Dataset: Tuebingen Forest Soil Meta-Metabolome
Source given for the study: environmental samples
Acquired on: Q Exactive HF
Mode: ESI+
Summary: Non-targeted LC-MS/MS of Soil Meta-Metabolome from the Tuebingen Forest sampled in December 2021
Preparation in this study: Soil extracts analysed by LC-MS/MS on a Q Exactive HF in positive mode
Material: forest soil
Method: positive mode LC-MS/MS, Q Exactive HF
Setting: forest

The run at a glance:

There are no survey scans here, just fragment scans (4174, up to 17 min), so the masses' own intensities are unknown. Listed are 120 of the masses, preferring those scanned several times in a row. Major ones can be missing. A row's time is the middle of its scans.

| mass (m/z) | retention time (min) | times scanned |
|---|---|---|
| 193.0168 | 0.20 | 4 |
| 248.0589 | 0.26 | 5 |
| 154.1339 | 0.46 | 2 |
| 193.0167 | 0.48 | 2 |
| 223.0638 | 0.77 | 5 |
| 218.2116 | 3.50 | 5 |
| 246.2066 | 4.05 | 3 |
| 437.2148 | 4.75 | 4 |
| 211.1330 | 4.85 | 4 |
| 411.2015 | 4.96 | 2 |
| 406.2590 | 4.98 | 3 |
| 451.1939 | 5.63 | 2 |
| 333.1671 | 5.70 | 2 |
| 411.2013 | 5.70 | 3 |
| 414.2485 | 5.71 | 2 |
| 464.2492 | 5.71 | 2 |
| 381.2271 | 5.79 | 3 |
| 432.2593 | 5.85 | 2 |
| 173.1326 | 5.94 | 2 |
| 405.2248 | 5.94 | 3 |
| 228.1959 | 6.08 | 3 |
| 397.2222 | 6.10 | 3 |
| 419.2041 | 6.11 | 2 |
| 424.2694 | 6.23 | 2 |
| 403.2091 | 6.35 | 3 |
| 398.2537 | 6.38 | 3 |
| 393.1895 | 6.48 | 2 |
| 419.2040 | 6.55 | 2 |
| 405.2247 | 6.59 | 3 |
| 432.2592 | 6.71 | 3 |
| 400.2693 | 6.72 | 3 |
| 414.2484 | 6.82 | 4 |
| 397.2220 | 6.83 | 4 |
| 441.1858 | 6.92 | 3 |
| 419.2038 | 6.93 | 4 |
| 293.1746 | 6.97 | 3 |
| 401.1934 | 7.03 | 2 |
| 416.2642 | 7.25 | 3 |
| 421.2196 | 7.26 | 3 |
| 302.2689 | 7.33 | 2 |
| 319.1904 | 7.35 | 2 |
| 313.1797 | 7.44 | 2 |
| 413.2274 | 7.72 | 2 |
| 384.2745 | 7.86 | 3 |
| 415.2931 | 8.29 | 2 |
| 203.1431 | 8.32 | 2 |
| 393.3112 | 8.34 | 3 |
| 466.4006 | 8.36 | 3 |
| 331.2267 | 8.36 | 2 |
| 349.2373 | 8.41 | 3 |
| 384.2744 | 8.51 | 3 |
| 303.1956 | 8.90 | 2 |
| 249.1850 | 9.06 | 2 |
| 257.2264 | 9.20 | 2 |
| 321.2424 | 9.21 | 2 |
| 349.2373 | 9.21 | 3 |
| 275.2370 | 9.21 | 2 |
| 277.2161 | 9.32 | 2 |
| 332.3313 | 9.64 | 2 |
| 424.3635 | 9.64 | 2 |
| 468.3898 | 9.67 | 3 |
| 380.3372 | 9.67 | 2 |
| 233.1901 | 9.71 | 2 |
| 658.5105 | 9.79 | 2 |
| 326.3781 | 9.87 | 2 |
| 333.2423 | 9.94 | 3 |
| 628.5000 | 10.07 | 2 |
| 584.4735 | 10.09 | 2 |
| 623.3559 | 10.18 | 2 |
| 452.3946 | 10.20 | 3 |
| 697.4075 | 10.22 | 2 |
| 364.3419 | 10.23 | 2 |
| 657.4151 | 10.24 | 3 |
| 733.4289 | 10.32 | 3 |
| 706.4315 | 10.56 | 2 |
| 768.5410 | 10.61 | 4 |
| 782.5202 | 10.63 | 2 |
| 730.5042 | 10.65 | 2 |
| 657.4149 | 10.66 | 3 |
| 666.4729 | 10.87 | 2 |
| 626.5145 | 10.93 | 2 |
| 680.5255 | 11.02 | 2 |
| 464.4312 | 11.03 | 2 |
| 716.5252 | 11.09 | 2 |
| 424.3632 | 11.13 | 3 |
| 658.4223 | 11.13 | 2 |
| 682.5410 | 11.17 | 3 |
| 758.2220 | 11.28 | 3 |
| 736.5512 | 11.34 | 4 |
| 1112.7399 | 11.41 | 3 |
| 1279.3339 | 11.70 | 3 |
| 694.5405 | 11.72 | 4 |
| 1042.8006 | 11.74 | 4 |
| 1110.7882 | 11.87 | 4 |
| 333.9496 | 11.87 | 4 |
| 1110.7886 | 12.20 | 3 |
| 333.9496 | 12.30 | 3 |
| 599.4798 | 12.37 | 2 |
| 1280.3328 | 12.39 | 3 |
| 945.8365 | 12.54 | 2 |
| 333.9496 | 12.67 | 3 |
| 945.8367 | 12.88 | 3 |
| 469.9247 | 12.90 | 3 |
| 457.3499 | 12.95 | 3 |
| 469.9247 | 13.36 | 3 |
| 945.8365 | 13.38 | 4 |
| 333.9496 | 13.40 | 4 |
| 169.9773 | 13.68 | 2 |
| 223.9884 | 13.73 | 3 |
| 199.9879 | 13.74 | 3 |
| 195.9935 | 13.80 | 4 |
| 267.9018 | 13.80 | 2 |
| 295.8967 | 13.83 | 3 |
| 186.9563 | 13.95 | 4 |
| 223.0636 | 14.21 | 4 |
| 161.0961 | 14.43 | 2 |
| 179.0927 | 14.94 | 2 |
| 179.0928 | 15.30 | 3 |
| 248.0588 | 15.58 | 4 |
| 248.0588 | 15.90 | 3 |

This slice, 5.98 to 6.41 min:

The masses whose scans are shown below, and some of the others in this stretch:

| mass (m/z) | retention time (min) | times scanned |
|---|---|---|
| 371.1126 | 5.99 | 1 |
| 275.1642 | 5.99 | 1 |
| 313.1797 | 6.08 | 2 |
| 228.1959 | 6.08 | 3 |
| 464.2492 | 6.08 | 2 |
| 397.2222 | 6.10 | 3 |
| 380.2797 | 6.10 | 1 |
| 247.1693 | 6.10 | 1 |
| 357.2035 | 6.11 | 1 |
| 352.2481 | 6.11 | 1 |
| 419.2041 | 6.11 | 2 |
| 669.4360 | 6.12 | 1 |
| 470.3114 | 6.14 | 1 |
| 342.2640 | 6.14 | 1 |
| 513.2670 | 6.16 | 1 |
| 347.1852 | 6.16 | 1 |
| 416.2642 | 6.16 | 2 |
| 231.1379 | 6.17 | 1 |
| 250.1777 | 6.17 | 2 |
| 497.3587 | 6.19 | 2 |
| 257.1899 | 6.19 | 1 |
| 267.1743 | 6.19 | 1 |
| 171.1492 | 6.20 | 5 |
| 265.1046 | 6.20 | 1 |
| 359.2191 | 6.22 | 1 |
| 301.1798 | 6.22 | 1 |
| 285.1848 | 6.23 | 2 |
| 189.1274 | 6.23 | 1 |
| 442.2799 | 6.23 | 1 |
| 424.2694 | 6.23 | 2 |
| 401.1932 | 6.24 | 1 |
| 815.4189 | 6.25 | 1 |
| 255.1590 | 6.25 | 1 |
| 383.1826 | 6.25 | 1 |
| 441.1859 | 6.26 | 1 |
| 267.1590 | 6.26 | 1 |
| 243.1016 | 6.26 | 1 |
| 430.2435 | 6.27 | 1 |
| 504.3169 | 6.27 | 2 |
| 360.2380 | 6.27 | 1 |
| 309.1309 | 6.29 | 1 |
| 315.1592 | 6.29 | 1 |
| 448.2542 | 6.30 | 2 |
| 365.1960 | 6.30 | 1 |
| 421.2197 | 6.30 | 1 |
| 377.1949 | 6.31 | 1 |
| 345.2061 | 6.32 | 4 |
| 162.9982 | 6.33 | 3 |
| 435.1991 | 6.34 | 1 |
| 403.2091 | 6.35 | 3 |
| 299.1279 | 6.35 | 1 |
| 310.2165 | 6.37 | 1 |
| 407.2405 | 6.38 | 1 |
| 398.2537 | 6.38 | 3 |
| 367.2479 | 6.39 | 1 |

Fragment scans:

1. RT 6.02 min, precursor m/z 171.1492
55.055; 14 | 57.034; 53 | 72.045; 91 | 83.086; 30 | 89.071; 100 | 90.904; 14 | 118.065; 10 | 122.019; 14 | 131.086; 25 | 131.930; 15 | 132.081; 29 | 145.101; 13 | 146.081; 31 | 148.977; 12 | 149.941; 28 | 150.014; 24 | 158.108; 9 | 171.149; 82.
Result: Likely formula C9H18N2O ([M+H]+, ion C9H19N2O+). Estimated probability 0.90.
Peak assignments:
m/z 55.055 C4H7+
m/z 57.034 C3H5O+
m/z 72.045 C3H6NO+ loss of C6H13N
m/z 83.086 C6H11+ loss of C3H8N2O
m/z 89.071 C3H9N2O+ loss of C6H10
m/z 171.149 C9H19N2O+ precursor

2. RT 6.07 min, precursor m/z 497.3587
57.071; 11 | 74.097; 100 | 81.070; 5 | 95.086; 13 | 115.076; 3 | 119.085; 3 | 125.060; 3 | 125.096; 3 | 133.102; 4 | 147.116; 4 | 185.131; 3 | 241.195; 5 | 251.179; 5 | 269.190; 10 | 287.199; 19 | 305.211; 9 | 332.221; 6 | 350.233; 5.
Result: Ion formula probably C27H49N2O6+. This ion alone may not settle the call. Estimated probability 0.70.
Peak assignments:
m/z 57.071 C4H9+
m/z 74.097 C4H12N+
m/z 81.070 C6H9+
m/z 95.086 C7H11+
m/z 241.195 C18H25+
m/z 269.190 C19H25O+
m/z 305.211 C19H29O3+
m/z 350.233 C20H32NO4+

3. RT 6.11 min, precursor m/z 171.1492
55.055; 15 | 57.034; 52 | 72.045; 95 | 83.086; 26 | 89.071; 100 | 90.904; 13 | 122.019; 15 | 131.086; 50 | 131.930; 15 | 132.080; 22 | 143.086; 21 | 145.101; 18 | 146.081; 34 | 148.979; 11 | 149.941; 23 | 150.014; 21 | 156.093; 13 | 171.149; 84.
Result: Likely formula C9H18N2O ([M+H]+, ion C9H19N2O+). Estimated probability 0.93.
Peak assignments:
m/z 55.055 C4H7+
m/z 57.034 C3H5O+
m/z 72.045 C3H6NO+ loss of C6H13N
m/z 83.086 C6H11+ loss of C3H8N2O
m/z 89.071 C3H9N2O+ loss of C6H10
m/z 171.149 C9H19N2O+ precursor

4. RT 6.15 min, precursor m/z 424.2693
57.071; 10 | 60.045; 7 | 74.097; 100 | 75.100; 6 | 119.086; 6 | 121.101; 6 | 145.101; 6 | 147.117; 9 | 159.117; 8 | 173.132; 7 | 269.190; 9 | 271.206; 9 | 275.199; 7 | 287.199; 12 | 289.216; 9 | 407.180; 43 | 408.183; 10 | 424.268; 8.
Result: Ion formula probably C23H38NO6+. Estimated probability 0.57.
Peak assignments:
m/z 57.071 C4H9+
m/z 119.086 C9H11+
m/z 145.101 C11H13+
m/z 147.117 C11H15+
m/z 159.117 C12H15+
m/z 173.132 C13H17+
m/z 271.206 C19H27O+
m/z 289.216 C19H29O2+
m/z 424.268 C23H38NO6+ precursor

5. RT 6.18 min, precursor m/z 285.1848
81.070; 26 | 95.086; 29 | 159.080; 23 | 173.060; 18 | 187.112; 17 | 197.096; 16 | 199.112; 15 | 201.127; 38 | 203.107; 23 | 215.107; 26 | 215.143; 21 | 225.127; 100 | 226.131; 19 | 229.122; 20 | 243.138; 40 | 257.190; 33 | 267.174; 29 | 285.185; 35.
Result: Ion formula C19H25O2+; adduct and structure open. Estimated probability 1.00.
Peak assignments:
m/z 81.070 C6H9+
m/z 95.086 C7H11+
m/z 159.080 C11H11O+
m/z 173.060 C11H9O2+
m/z 187.112 C13H15O+ loss of C6H10O
m/z 197.096 C14H13O+ loss of C5H12O
m/z 199.112 C14H15O+ loss of C5H10O
m/z 201.127 C14H17O+ loss of C5H8O
m/z 203.107 C13H15O2+ loss of C6H10
m/z 215.107 C14H15O2+ loss of C5H10
m/z 215.143 C15H19O+ loss of C4H6O
m/z 225.127 C16H17O+ loss of C3H8O
m/z 229.122 C15H17O2+ loss of C4H8
m/z 243.138 C16H19O2+ loss of C3H6
m/z 257.190 C18H25O+ loss of CO
m/z 267.174 C19H23O+ loss of H2O
m/z 285.185 C19H25O2+ precursor

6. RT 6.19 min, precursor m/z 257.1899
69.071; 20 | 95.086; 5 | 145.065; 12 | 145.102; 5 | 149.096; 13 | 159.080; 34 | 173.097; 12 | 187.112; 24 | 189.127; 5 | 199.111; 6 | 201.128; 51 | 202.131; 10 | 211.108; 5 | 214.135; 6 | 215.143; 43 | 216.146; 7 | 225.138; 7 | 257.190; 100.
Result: Ion formula C18H25O+; adduct and structure open. Estimated probability 0.99.
Peak assignments:
m/z 69.071 C5H9+
m/z 95.086 C7H11+
m/z 145.065 C10H9O+
m/z 145.102 C11H13+
m/z 149.096 C10H13O+
m/z 159.080 C11H11O+ loss of C7H14
m/z 173.097 C12H13O+ loss of C6H12
m/z 187.112 C13H15O+ loss of C5H10
m/z 189.127 C13H17O+ loss of C5H8
m/z 201.128 C14H17O+ loss of C4H8
m/z 214.135 C15H18O+•
m/z 215.143 C15H19O+ loss of C3H6
m/z 257.190 C18H25O+ precursor

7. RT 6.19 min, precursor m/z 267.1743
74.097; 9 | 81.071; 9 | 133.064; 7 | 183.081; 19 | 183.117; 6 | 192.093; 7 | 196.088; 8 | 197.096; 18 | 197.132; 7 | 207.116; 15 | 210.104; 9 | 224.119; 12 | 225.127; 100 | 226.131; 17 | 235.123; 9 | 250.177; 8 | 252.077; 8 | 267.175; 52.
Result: Ion formula C19H23O+; adduct and structure open. Estimated probability 1.00.
Peak assignments:
m/z 81.071 C6H9+
m/z 133.064 C9H9O+
m/z 183.081 C13H11O+ loss of C6H12
m/z 183.117 C14H15+ loss of C5H8O
m/z 197.096 C14H13O+ loss of C5H10
m/z 197.132 C15H17+ loss of C4H6O
m/z 207.116 C16H15+ loss of C3H8O
m/z 224.119 C16H16O+•
m/z 225.127 C16H17O+ loss of C3H6
m/z 267.175 C19H23O+ precursor

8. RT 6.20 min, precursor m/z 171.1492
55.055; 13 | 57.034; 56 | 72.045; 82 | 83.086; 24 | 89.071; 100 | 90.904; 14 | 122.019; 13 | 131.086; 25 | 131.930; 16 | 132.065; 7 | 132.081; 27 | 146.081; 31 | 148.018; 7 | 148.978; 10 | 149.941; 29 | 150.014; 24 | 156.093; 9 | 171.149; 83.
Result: Likely formula C9H18N2O ([M+H]+, ion C9H19N2O+). Estimated probability 0.92.
Peak assignments:
m/z 55.055 C4H7+
m/z 57.034 C3H5O+
m/z 72.045 C3H6NO+ loss of C6H13N
m/z 83.086 C6H11+ loss of C3H8N2O
m/z 89.071 C3H9N2O+ loss of C6H10
m/z 171.149 C9H19N2O+ precursor

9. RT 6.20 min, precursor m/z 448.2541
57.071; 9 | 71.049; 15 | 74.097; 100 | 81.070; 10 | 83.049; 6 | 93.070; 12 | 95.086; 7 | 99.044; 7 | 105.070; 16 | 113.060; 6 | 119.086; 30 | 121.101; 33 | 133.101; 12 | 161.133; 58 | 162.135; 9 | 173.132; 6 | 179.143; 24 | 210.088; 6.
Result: Ion formula probably C21H38NO9+. Estimated probability 0.60.
Peak assignments:
m/z 57.071 C4H9+
m/z 71.049 C4H7O+
m/z 81.070 C6H9+
m/z 83.049 C5H7O+
m/z 93.070 C7H9+
m/z 95.086 C7H11+
m/z 99.044 C5H7O2+
m/z 105.070 C8H9+
m/z 113.060 C6H9O2+
m/z 119.086 C9H11+
m/z 161.133 C12H17+
m/z 173.132 C13H17+
m/z 179.143 C12H19O+

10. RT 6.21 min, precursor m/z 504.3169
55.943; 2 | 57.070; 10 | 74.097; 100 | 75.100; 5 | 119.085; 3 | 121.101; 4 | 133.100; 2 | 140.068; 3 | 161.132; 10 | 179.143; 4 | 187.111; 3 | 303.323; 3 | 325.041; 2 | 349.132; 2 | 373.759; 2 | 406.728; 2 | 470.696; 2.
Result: Small ions: 74.097 C4H12N+, 57.070 C4H9+.

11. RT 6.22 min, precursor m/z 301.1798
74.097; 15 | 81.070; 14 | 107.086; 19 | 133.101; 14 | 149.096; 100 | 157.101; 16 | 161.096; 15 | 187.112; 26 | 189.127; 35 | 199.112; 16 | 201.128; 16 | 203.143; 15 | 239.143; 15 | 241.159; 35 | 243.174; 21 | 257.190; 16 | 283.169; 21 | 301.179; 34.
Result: Ion formula C19H25O3+; adduct and structure open. Estimated probability 0.98.
Peak assignments:
m/z 81.070 C6H9+
m/z 107.086 C8H11+
m/z 149.096 C10H13O+
m/z 157.101 C12H13+
m/z 161.096 C11H13O+
m/z 187.112 C13H15O+
m/z 189.127 C13H17O+
m/z 199.112 C14H15O+
m/z 201.128 C14H17O+
m/z 203.143 C14H19O+ loss of C5H6O2
m/z 239.143 C17H19O+ loss of C2H6O2
m/z 241.159 C17H21O+ loss of C2H4O2
m/z 243.174 C17H23O+ loss of C2H2O2
m/z 257.190 C18H25O+ loss of CO2
m/z 283.169 C19H23O2+ loss of H2O
m/z 301.179 C19H25O3+ precursor

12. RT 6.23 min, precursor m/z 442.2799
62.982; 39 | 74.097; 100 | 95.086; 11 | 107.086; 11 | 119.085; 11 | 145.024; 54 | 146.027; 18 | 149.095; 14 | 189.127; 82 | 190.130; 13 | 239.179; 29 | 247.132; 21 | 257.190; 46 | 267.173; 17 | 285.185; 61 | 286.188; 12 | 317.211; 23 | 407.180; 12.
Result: Ion formula probably C23H40NO7+.

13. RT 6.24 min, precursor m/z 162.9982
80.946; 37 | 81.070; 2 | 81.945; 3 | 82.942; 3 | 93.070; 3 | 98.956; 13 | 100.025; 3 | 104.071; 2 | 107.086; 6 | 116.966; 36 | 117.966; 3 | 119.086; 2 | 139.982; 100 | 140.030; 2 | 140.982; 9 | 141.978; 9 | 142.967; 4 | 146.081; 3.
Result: Reads as inorganic or metal-containing ion. Estimated probability 0.80.

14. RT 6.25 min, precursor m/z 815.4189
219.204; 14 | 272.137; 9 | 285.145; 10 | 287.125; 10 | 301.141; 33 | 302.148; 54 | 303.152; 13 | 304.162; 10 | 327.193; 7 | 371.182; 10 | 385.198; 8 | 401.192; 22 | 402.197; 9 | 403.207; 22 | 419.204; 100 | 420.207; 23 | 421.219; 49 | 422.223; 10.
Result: Ion formula probably C42H64NaO14+.

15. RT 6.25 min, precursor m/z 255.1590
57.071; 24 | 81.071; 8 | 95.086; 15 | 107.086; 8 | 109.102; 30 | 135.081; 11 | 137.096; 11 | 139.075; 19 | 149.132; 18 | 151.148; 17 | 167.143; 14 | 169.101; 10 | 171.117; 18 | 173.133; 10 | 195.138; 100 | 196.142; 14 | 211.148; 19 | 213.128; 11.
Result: Ion formula C14H23O4+; adduct and structure open. Estimated probability 0.90.
Peak assignments:
m/z 57.071 C4H9+
m/z 81.071 C6H9+
m/z 95.086 C7H11+
m/z 107.086 C8H11+
m/z 109.102 C8H13+
m/z 135.081 C9H11O+
m/z 137.096 C9H13O+
m/z 139.075 C8H11O2+
m/z 149.132 C11H17+
m/z 151.148 C11H19+
m/z 167.143 C11H19O+ loss of C3H4O3
m/z 169.101 C13H13+
m/z 171.117 C13H15+
m/z 173.133 C13H17+
m/z 195.138 C12H19O2+ loss of C2H4O2

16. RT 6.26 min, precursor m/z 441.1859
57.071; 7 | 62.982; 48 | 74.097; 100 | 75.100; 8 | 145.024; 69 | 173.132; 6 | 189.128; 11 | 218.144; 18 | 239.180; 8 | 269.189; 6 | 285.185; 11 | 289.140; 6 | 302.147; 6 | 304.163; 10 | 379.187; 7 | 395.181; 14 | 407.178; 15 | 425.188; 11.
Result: Precursor loses CH2O2 to 395.181. Small ions: 74.097 C4H12N+.

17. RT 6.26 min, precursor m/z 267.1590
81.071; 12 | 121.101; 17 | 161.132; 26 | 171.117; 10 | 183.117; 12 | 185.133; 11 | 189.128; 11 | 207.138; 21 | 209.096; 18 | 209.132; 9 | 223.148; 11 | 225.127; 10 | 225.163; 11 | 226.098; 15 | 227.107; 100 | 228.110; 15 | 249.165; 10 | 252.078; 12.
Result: Ion formula C15H23O4+; adduct and structure open. Much of the strong signal is not assigned to this ion.

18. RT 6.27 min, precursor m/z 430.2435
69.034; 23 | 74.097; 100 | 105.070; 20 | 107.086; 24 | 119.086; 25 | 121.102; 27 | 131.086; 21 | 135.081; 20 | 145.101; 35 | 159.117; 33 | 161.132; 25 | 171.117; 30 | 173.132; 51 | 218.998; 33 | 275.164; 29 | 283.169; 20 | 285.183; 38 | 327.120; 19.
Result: Ion formula probably C21H36NO8+. Estimated probability 0.63.
Peak assignments:
m/z 69.034 C4H5O+
m/z 74.097 C4H12N+
m/z 105.070 C8H9+
m/z 107.086 C8H11+
m/z 119.086 C9H11+
m/z 131.086 C10H11+
m/z 135.081 C9H11O+
m/z 145.101 C11H13+
m/z 159.117 C12H15+
m/z 161.132 C12H17+
m/z 171.117 C13H15+
m/z 173.132 C13H17+

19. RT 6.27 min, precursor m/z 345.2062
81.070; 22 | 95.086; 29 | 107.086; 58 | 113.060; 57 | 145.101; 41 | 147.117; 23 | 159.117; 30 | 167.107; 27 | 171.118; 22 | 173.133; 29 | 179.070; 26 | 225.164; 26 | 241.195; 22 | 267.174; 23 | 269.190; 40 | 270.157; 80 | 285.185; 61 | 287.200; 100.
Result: Ion formula C21H29O4+; adduct and structure open. Estimated probability 0.90.
Peak assignments:
m/z 81.070 C6H9+
m/z 95.086 C7H11+
m/z 107.086 C8H11+
m/z 113.060 C6H9O2+
m/z 145.101 C11H13+
m/z 147.117 C11H15+
m/z 159.117 C12H15+
m/z 167.107 C10H15O2+
m/z 171.118 C13H15+
m/z 173.133 C13H17+
m/z 179.070 C10H11O3+
m/z 225.164 C17H21+
m/z 241.195 C18H25+
m/z 267.174 C19H23O+ loss of C2H6O3
m/z 269.190 C19H25O+ loss of C2H4O3
m/z 285.185 C19H25O2+ loss of C2H4O2
m/z 287.200 C19H27O2+ loss of C2H2O2

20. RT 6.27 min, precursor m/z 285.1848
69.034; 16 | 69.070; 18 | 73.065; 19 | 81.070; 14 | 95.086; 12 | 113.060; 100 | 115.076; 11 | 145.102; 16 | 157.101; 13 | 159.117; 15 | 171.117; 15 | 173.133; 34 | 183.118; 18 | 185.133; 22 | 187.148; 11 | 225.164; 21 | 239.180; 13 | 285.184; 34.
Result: Ion formula C19H25O2+; adduct and structure open. Estimated probability 0.99.
Peak assignments:
m/z 69.034 C4H5O+
m/z 69.070 C5H9+
m/z 73.065 C4H9O+
m/z 81.070 C6H9+
m/z 95.086 C7H11+
m/z 113.060 C6H9O2+
m/z 115.076 C6H11O2+
m/z 145.102 C11H13+
m/z 157.101 C12H13+
m/z 159.117 C12H15+
m/z 171.117 C13H15+
m/z 173.133 C13H17+
m/z 183.118 C14H15+
m/z 185.133 C14H17+
m/z 187.148 C14H19+ loss of C5H6O2
m/z 225.164 C17H21+ loss of C2H4O2
m/z 239.180 C18H23+ loss of CH2O2
m/z 285.184 C19H25O2+ precursor

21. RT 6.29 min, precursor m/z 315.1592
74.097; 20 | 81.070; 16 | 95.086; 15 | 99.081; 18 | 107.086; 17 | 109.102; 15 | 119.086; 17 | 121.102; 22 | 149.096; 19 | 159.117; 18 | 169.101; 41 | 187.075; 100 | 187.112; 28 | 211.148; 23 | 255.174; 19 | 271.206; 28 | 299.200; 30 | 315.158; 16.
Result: Ion formula C19H23O4+; adduct and structure open. Estimated probability 0.98.
Peak assignments:
m/z 81.070 C6H9+
m/z 95.086 C7H11+
m/z 99.081 C6H11O+
m/z 107.086 C8H11+
m/z 109.102 C8H13+
m/z 119.086 C9H11+
m/z 149.096 C10H13O+
m/z 159.117 C12H15+
m/z 169.101 C13H13+
m/z 187.075 C12H11O2+
m/z 187.112 C13H15O+
m/z 211.148 C16H19+
m/z 315.158 C19H23O4+ precursor

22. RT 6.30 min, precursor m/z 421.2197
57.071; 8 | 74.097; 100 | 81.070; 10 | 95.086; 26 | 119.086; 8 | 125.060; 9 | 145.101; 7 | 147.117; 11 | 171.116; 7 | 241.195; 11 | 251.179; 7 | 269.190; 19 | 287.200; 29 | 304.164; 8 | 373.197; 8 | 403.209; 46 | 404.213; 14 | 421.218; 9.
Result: Ion formula probably C21H34NaO7+. This ion alone may not settle the call.

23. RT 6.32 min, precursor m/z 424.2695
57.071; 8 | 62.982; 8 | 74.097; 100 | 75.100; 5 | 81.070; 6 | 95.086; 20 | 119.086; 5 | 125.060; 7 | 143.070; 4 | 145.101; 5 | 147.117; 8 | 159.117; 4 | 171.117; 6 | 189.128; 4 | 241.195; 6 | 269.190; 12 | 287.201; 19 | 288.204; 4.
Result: Small ions: 171.117 C13H15+, 147.117 C11H15+, 145.101 C11H13+, 125.060 C7H9O2+, 95.086 C7H11+, 81.070 C6H9+.

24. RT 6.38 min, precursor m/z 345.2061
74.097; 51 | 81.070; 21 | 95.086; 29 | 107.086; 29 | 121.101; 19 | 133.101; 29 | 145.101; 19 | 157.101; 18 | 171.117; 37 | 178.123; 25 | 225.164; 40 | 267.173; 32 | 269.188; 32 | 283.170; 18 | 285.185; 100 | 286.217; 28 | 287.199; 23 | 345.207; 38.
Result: Ion formula C21H29O4+; adduct and structure open. Estimated probability 0.99.
Peak assignments:
m/z 81.070 C6H9+
m/z 95.086 C7H11+
m/z 107.086 C8H11+
m/z 145.101 C11H13+
m/z 157.101 C12H13+
m/z 171.117 C13H15+
m/z 225.164 C17H21+
m/z 283.170 C19H23O2+ loss of C2H6O2
m/z 285.185 C19H25O2+ loss of C2H4O2
m/z 345.207 C21H29O4+ precursor

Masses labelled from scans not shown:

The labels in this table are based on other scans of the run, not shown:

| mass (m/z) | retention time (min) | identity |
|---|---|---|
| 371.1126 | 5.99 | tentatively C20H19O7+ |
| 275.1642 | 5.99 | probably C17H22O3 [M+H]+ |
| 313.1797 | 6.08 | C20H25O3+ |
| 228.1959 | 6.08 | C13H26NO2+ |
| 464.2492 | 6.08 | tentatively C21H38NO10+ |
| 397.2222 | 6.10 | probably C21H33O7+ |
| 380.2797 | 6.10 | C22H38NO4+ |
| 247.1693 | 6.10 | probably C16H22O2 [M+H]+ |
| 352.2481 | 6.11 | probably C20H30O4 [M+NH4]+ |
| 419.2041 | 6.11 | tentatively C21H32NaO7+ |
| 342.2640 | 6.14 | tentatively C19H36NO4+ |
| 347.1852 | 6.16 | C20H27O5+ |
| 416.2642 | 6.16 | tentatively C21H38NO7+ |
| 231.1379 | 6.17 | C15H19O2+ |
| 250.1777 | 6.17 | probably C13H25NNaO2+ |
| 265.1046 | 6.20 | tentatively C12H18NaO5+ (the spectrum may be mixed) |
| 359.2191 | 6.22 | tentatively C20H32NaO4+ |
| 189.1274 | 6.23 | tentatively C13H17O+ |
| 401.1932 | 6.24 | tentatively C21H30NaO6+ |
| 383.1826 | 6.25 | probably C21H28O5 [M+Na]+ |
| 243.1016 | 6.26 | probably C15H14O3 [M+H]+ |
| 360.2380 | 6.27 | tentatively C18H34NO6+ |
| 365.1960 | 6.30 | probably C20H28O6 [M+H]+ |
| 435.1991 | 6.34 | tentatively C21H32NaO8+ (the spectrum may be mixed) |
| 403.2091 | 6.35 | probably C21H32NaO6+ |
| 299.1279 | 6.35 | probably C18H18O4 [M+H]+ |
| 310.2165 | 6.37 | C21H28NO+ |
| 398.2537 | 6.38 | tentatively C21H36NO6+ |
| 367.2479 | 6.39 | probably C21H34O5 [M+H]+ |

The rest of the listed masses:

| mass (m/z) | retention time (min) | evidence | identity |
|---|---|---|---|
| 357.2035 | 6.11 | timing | probably [M+Na]+ of the molecule that gives 352.2481 (C20H30O4) |
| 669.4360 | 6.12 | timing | probably [2M+H]+ of the molecule that gives 352.2481 (C20H30O4) |
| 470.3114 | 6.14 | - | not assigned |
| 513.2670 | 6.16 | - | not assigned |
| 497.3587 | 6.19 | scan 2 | tentatively C27H49N2O6+ |
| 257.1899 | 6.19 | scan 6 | C18H25O+ |
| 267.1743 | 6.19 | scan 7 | C19H23O+ |
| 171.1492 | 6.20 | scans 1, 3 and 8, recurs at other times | probably C9H18N2O [M+H]+ (perhaps background, or a peak's tail) |
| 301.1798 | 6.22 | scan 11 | C19H25O3+ |
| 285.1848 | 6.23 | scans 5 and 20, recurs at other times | C19H25O2+ (perhaps background, or a peak's tail) |
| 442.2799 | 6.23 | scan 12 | tentatively C23H40NO7+ |
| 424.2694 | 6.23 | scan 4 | tentatively C23H38NO6+ |
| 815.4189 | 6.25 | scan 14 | tentatively C42H64NaO14+ |
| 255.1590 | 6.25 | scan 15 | C14H23O4+ |
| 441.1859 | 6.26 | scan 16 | not assigned |
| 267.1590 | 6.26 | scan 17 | probably C15H23O4+ (the spectrum may be mixed) |
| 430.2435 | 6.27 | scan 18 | tentatively C21H36NO8+ |
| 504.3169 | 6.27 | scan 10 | not assigned |
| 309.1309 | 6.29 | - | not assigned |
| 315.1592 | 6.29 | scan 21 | C19H23O4+ |
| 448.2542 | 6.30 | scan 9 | tentatively C21H38NO9+ |
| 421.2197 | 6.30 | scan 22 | tentatively C21H34NaO7+ |
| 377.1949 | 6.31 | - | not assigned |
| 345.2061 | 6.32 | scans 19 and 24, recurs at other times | C21H29O4+ (perhaps background, or a peak's tail) |
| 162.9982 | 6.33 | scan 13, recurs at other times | probably an inorganic or metal-containing ion (perhaps background, or a peak's tail) |
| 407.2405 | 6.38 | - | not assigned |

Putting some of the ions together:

- At 6.11 min, 3 masses probably come from one molecule, C20H30O4: 352.2481 [M+NH4]+, 357.2035 [M+Na]+ and 669.4360 [2M+H]+.